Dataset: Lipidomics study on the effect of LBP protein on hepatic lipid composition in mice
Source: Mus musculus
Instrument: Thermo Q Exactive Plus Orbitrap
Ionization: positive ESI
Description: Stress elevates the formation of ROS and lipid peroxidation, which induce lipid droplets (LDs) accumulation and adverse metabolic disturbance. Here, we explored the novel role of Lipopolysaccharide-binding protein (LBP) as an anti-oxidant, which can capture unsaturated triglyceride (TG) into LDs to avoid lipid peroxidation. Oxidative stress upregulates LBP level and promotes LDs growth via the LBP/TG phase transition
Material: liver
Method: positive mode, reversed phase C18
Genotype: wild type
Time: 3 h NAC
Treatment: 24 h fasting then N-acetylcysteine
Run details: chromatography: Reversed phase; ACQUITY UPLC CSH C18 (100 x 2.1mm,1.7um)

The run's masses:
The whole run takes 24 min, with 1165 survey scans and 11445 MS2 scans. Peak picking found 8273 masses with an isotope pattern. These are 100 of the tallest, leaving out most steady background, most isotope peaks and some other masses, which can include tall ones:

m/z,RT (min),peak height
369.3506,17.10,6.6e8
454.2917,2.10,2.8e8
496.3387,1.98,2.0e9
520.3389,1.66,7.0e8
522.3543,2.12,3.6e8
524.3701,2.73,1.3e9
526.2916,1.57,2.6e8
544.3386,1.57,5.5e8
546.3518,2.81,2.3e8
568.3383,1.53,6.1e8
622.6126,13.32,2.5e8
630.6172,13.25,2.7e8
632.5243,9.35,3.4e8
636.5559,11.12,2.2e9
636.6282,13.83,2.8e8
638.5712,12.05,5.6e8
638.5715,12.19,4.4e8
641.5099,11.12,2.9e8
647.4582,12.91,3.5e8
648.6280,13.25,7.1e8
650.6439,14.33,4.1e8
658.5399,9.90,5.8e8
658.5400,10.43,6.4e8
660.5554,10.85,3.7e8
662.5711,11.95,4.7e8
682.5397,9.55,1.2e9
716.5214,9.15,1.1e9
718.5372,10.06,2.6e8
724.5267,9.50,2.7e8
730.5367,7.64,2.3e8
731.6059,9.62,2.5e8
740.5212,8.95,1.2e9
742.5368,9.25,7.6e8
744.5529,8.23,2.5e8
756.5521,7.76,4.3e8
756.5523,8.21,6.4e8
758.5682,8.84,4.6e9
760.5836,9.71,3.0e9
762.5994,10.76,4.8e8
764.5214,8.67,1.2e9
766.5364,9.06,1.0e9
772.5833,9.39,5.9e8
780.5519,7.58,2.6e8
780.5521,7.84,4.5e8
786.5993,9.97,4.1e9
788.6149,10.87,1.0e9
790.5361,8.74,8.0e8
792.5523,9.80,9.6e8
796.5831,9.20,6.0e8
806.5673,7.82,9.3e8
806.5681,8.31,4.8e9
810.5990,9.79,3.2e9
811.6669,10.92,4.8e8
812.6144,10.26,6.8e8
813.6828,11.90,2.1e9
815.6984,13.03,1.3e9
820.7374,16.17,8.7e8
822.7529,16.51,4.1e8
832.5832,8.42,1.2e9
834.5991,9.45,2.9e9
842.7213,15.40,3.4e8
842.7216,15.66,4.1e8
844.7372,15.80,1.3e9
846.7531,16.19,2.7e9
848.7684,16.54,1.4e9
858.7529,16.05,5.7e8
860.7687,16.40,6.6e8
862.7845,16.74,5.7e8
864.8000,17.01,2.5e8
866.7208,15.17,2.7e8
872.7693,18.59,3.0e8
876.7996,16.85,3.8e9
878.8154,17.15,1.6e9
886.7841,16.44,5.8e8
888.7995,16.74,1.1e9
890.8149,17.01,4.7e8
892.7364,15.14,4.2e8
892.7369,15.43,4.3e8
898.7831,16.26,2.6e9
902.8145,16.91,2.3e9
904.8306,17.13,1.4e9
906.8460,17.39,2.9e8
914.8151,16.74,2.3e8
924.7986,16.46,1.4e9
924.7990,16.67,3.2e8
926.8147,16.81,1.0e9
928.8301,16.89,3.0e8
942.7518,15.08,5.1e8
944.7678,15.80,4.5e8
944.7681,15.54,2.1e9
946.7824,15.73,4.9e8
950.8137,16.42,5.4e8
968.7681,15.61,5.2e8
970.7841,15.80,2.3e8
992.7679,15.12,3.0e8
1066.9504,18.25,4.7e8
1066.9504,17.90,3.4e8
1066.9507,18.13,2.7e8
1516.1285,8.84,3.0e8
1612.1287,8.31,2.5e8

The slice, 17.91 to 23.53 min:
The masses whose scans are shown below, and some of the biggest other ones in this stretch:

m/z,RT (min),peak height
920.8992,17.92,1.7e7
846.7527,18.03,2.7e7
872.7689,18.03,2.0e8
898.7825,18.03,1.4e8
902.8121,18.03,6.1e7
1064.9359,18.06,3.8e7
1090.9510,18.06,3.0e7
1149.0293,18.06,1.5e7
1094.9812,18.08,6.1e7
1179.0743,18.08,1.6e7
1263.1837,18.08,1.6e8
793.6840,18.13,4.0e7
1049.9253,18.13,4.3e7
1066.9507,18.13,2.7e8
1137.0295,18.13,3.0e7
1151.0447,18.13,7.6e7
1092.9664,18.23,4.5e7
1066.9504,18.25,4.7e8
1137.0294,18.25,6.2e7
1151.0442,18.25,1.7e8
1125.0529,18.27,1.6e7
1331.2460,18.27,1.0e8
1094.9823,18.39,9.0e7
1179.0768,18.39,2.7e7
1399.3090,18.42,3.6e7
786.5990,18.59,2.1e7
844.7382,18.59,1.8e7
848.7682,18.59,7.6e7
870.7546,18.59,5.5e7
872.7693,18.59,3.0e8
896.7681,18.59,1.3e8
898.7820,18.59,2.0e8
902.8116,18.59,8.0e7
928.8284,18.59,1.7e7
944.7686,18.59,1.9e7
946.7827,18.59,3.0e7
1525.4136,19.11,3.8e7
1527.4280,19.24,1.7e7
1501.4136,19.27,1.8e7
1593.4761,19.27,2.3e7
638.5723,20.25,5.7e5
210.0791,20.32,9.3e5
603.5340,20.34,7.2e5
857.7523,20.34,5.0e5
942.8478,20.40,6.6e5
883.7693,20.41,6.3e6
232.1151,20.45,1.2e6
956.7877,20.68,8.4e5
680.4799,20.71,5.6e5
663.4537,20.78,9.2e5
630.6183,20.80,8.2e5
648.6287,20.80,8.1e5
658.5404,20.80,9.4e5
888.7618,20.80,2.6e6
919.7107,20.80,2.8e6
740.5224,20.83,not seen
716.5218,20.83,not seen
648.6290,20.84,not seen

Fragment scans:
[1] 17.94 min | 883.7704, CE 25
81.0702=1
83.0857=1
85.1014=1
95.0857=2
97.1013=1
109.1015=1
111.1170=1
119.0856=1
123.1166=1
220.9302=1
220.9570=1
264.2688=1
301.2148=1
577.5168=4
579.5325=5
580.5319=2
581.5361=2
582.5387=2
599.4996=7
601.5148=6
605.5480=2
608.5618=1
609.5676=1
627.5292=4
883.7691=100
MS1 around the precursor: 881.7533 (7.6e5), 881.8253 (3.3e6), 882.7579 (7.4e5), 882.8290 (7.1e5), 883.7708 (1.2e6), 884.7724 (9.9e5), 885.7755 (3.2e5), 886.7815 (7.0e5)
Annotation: Small ions: 123.1166 C9H15+, 119.0856 C9H11+, 111.1170 C8H15+, 109.1015 C8H13+, 97.1013 C7H13+, 95.0857 C7H11+, 85.1014 C6H13+, 83.0857 C6H11+, 81.0702 C6H9+.

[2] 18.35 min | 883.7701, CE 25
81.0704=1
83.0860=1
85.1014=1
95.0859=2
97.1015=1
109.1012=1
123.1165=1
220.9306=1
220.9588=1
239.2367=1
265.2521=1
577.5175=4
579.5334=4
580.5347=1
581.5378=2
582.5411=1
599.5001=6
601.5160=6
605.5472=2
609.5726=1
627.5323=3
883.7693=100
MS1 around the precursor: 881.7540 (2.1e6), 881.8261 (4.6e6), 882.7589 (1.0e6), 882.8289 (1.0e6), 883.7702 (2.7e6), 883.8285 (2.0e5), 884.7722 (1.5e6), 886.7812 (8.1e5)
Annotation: Ion C55H104NaO6+, likely [M+Na]+ of C55H104O6; structure open. Likely class: Glycerolipids.
Assigned peaks: 81.0704 C6H9+; 83.0860 C6H11+; 85.1014 C6H13+; 95.0859 C7H11+; 97.1015 C7H13+; 109.1012 C8H13+; 123.1165 C9H15+; 239.2367 C16H31O+; 265.2521 C18H33O+; 577.5175 C35H70NaO4+; 599.5001 C37H68NaO4+; 601.5160 C37H70NaO4+; 605.5472 C37H74NaO4+; 627.5323 C39H72NaO4+; 883.7693 C55H104NaO6+ precursor

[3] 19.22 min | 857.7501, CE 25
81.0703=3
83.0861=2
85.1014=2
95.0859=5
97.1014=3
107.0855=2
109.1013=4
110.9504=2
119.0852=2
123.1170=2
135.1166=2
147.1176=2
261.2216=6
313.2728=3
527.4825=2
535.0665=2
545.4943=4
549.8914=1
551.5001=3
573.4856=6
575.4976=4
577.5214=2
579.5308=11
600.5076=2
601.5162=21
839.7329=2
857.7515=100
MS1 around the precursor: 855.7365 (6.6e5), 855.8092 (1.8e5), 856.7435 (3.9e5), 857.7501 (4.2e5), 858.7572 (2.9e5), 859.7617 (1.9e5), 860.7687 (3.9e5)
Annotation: Small ions: 147.1176 C11H15+, 135.1166 C10H15+, 123.1170 C9H15+, 119.0852 C9H11+, 109.1013 C8H13+, 107.0855 C8H11+, 97.1014 C7H13+, 95.0859 C7H11+, 85.1014 C6H13+, 83.0861 C6H11+, 81.0703 C6H9+.

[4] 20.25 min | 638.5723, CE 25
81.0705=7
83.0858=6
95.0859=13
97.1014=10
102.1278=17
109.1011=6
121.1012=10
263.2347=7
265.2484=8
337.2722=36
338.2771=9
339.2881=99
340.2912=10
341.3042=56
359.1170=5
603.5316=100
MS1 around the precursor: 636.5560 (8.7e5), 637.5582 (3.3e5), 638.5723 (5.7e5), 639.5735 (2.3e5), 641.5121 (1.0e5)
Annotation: Level 4: C39H76NO5+.
Assigned peaks: 81.0705 C6H9+; 83.0858 C6H11+; 95.0859 C7H11+; 97.1014 C7H13+; 102.1278 C6H16N+; 109.1011 C8H13+; 121.1012 C9H13+; 341.3042 C21H41O3+

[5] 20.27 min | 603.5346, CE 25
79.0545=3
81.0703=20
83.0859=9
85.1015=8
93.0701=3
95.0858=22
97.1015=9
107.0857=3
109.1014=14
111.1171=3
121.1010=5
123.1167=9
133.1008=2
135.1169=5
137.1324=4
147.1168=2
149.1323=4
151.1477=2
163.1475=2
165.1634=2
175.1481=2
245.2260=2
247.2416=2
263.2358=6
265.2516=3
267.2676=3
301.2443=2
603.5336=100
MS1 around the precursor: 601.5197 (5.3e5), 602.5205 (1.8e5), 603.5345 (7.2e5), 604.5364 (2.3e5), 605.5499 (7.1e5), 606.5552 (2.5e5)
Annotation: Ion C39H71O4+, likely [M+H-H2O]+ of C39H72O5; structure open. Likely class: Glycerolipids.
Assigned peaks: 79.0545 C6H7+; 81.0703 C6H9+; 83.0859 C6H11+; 85.1015 C6H13+; 93.0701 C7H9+; 95.0858 C7H11+; 97.1015 C7H13+; 107.0857 C8H11+; 109.1014 C8H13+; 111.1171 C8H15+; 121.1010 C9H13+; 123.1167 C9H15+; 133.1008 C10H13+; 135.1169 C10H15+; 137.1324 C10H17+; 147.1168 C11H15+; 149.1323 C11H17+; 151.1477 C11H19+; 165.1634 C12H21+; 175.1481 C13H19+; 245.2260 C18H29+; 247.2416 C18H31+; 267.2676 C18H35O+; 603.5336 C39H71O4+ precursor

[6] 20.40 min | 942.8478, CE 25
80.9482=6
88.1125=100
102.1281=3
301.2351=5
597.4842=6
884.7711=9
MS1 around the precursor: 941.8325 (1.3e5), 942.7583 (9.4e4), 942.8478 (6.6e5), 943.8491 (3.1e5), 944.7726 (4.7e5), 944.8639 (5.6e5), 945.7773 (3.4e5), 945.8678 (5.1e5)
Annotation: Ion formula probably C60H112NO6+.
Assigned peaks: 884.7711 C56H102NO6+

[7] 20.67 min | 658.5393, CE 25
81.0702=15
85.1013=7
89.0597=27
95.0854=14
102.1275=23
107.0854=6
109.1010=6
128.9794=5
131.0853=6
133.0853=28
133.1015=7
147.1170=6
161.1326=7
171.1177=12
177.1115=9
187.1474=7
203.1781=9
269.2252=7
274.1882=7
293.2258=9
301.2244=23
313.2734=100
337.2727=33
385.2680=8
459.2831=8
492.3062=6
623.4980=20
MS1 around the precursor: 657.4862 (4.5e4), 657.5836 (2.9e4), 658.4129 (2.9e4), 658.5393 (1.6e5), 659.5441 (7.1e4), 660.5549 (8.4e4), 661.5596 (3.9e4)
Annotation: The ion is C41H72NO5+. Likely class: Glycerolipids.
Assigned peaks: 81.0702 C6H9+; 85.1013 C6H13+; 95.0854 C7H11+; 107.0854 C8H11+; 109.1010 C8H13+; 131.0853 C10H11+; 133.1015 C10H13+; 147.1170 C11H15+; 161.1326 C12H17+; 171.1177 C13H15+; 293.2258 C22H29+; 313.2734 C19H37O3+

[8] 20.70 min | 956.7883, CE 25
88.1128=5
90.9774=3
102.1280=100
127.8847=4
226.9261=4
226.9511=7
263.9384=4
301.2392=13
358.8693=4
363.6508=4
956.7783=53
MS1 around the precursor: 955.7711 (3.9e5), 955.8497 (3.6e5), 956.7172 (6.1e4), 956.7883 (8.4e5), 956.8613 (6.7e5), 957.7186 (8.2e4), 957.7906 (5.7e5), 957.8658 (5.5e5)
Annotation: Ion formula probably C57H107NNaO8+. Another ion of the same compound would help confirm this.
Assigned peaks: 88.1128 C5H14N+; 102.1280 C6H16N+; 301.2392 C17H33O4+

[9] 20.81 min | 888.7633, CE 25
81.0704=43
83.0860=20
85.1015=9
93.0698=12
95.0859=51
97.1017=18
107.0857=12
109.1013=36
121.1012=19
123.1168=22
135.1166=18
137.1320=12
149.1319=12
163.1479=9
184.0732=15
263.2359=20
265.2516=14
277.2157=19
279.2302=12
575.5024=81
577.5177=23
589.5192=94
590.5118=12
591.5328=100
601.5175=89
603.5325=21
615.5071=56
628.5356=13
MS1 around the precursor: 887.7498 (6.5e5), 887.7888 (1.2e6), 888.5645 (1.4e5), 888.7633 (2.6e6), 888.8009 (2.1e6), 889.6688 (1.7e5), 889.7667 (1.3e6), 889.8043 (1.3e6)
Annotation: The ion is C55H102NO7+. This scan alone may not settle the call.
Assigned peaks: 81.0704 C6H9+; 83.0860 C6H11+; 85.1015 C6H13+; 93.0698 C7H9+; 95.0859 C7H11+; 97.1017 C7H13+; 107.0857 C8H11+; 109.1013 C8H13+; 121.1012 C9H13+; 123.1168 C9H15+; 135.1166 C10H15+; 137.1320 C10H17+; 149.1319 C11H17+; 163.1479 C12H19+; 277.2157 C18H29O2+; 575.5024 C37H67O4+; 577.5177 C37H69O4+; 589.5192 C38H69O4+; 601.5175 C39H69O4+

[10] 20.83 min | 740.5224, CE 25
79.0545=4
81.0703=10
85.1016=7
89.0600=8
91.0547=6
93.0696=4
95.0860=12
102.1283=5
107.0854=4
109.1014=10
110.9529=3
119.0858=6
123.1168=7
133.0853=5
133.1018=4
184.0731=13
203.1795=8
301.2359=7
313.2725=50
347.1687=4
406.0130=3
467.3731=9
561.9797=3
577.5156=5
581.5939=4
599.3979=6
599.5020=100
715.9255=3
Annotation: The ion is C41H75NO8P+. Likely class: Glycerophospholipids.
Assigned peaks: 81.0703 C6H9+; 85.1016 C6H13+; 91.0547 C7H7+; 95.0860 C7H11+; 102.1283 C6H16N+; 109.1014 C8H13+; 119.0858 C9H11+; 123.1168 C9H15+; 184.0731 C5H15NO4P+; 203.1795 C15H23+; 467.3731 C28H51O5+; 599.5020 C39H67O4+

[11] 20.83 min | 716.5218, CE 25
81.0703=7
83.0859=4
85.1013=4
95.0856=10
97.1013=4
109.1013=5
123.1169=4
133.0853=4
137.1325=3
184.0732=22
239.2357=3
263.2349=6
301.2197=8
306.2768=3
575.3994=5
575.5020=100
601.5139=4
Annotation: The ion is C39H75NO8P+.
Assigned peaks: 81.0703 C6H9+; 83.0859 C6H11+; 85.1013 C6H13+; 95.0856 C7H11+; 97.1013 C7H13+; 109.1013 C8H13+; 123.1169 C9H15+; 184.0732 C5H15NO4P+; 575.5020 C37H67O4+

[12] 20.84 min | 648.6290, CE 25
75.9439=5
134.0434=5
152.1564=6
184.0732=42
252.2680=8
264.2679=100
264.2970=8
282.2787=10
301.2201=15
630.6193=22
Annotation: The fragments point to ceramide: Cer 18:1;O2/24:1, C42H81NO3, [M+H]+.
Assigned peaks: 252.2680 C17H34N+; 282.2787 C18H36NO+; 630.6193 C42H80NO2+

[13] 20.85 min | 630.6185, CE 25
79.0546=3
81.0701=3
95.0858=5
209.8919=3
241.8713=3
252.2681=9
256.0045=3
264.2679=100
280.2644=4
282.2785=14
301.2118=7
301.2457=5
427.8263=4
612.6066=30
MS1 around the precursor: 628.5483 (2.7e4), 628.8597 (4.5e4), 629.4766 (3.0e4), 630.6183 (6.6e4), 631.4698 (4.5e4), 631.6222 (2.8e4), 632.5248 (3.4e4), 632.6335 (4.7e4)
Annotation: The ion is C42H80NO2+.

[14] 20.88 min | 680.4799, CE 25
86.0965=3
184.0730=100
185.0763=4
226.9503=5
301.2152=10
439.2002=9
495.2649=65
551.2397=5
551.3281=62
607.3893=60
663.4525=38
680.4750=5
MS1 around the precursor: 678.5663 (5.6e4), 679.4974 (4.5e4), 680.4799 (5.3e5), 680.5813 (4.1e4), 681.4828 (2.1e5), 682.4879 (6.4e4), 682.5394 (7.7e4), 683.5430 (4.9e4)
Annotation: The ion is C42H67NO4P+. Likely class: Organic phosphoric acids and derivatives.
Assigned peaks: 184.0730 C5H15NO4P+; 495.2649 C30H40O4P+; 551.3281 C34H48O4P+; 663.4525 C42H64O4P+; 680.4750 C42H67NO4P+ precursor

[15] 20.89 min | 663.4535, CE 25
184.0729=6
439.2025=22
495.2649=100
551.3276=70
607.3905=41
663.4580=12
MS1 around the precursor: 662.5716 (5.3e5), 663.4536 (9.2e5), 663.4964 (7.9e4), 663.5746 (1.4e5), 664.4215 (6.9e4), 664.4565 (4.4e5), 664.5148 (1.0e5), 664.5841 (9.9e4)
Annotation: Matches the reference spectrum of Tris(2,4-di-tert-butylphenyl)phosphate. Formula C42H63O4P, ion [M+H]+, structure CC(C)(C)c1ccc(OP(=O)(Oc2ccc(C(C)(C)C)cc2C(C)(C)C)Oc2ccc(C(C)(C)C)cc2C(C)(C)C)c(C(C)(C)C)c1. (Organic phosphoric acids and derivatives).
Assigned peaks: 439.2025 C26H32O4P+; 495.2649 C30H40O4P+; 551.3276 C34H48O4P+; 607.3905 C38H56O4P+; 663.4580 C42H64O4P+ precursor

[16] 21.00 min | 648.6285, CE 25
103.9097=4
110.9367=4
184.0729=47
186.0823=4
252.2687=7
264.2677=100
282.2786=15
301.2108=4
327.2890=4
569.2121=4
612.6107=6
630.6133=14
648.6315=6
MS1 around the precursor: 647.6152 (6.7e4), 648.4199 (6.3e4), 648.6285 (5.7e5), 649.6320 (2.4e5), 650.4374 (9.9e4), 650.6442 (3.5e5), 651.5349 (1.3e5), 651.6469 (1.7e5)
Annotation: Level 3: Cer 18:1;O2/24:1 | C42H81NO3 | [M+H]+. Double-bond positions are not determined.
Assigned peaks: 252.2687 C17H34N+; 282.2786 C18H36NO+; 612.6107 C42H78NO+; 648.6315 C42H82NO3+ precursor

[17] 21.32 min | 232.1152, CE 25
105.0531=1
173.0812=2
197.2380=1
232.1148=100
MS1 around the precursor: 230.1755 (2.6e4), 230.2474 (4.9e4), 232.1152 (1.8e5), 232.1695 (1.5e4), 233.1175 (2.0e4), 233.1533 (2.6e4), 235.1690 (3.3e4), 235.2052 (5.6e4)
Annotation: Ion formula probably C8H19NNaO5+. Another ion of the same compound would help confirm this.

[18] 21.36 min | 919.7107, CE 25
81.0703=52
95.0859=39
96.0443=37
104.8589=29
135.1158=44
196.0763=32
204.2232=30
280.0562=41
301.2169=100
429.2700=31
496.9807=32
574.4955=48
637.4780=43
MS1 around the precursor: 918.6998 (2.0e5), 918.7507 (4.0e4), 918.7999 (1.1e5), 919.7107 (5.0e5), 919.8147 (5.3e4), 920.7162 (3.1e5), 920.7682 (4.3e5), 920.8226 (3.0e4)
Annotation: Ion formula probably C55H101KNaO6+. Another ion of the same compound would help confirm this.

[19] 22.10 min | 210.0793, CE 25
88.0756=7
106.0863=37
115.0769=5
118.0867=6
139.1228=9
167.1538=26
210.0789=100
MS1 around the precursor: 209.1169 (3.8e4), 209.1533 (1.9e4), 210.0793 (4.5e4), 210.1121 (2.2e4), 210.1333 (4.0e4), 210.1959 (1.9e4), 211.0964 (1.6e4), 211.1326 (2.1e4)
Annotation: Ion formula probably C7H16NO4S+. The call may need more than this one scan. The spectrum may be mixed.
Ranked candidates: 3-[bis(2-hydroxyethyl)amino]propane-1-sulfonic acid, O=S(=O)(O)CCCN(CCO)CCO as [M+H-H2O]+: 14%; 3[N-Morpholino]propane sulfonic acid, O=S(=O)(O)CCCN1CCOCC1 as [M+H]+: 3%; not listed: 83%
Assigned peaks: 88.0756 C4H10NO+; 106.0863 C4H12NO2+; 118.0867 C5H12NO2+; 210.0789 C7H16NO4S+ precursor

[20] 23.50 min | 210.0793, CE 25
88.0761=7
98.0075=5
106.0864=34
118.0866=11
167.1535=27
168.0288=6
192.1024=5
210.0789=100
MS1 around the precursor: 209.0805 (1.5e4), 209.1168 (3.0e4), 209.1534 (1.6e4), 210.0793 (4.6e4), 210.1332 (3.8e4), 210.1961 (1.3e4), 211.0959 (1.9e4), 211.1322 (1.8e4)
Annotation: Ion formula probably C7H16NO4S+. The call may need more than this one scan. The spectrum may be mixed.
Ranked candidates: 3-[bis(2-hydroxyethyl)amino]propane-1-sulfonic acid, O=S(=O)(O)CCCN(CCO)CCO as [M+H-H2O]+: 14%; 3[N-Morpholino]propane sulfonic acid, O=S(=O)(O)CCCN1CCOCC1 as [M+H]+: 3%; not listed: 83%
Assigned peaks: 88.0761 C4H10NO+; 106.0864 C4H12NO2+; 118.0866 C5H12NO2+; 210.0789 C7H16NO4S+ precursor

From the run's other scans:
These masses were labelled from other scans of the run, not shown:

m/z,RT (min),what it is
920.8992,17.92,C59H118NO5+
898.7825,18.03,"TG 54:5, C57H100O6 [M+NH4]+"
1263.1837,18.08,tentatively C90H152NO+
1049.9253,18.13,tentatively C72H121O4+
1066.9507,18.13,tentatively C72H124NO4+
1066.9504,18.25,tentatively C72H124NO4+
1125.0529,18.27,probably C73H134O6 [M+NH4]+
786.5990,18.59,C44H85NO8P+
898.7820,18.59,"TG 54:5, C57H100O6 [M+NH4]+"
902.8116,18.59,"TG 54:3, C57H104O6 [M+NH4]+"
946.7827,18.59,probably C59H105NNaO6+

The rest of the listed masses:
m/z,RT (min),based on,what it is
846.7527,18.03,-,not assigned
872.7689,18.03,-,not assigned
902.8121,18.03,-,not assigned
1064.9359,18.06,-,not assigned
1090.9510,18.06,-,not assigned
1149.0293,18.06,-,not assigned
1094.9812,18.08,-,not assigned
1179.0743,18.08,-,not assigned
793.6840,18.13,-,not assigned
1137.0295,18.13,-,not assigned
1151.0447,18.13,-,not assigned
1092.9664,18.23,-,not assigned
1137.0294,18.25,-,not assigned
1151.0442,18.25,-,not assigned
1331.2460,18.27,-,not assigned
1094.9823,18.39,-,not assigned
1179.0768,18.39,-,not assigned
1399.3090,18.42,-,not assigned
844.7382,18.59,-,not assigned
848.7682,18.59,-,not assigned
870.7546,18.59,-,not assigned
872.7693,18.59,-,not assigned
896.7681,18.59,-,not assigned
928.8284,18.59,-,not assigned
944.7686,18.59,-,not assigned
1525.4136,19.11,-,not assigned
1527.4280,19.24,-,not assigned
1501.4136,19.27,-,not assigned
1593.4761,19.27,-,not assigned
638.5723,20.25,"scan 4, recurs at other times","C39H76NO5+ (perhaps background, or a peak's tail)"
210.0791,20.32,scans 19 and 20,tentatively C7H16NO4S+ (the spectrum may be mixed)
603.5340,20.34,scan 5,probably C39H72O5 [M+H-H2O]+
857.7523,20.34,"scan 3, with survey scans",probably an isotope peak of 855.7388
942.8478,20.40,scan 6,tentatively C60H112NO6+
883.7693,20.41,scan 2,probably C55H104O6 [M+Na]+
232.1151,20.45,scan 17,tentatively C8H19NNaO5+
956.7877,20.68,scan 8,tentatively C57H107NNaO8+
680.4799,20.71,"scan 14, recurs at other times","C42H67NO4P+ (perhaps background, or a peak's tail)"
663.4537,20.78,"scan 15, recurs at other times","putatively Tris(2,4-di-tert-butylphenyl)phosphate, C42H63O4P [M+H]+, usually a lab contaminant (perhaps background, or a peak's tail)"
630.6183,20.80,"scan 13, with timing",probably [M+H-H2O]+ of the molecule that gives 648.6287 (Cer 18:1;O2/24:1)
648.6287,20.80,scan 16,"Cer 18:1;O2/24:1, C42H81NO3 [M+H]+"
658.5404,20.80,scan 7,C41H72NO5+
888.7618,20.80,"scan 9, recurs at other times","probably C55H102NO7+ (perhaps background, or a peak's tail)"
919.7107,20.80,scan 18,tentatively C55H101KNaO6+
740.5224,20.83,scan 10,"C41H75NO8P+ (not in the survey scan, so doubtful)"
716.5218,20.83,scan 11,"C39H75NO8P+ (not in the survey scan, so doubtful)"
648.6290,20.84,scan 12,"Cer 18:1;O2/24:1, C42H81NO3 [M+H]+ (not in the survey scan, so doubtful)"

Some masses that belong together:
- At 20.80 min, 2 masses probably come from one molecule, Cer 18:1;O2/24:1 (C42H81NO3): 648.6287 [M+H]+ and 630.6183 [M+H-H2O]+.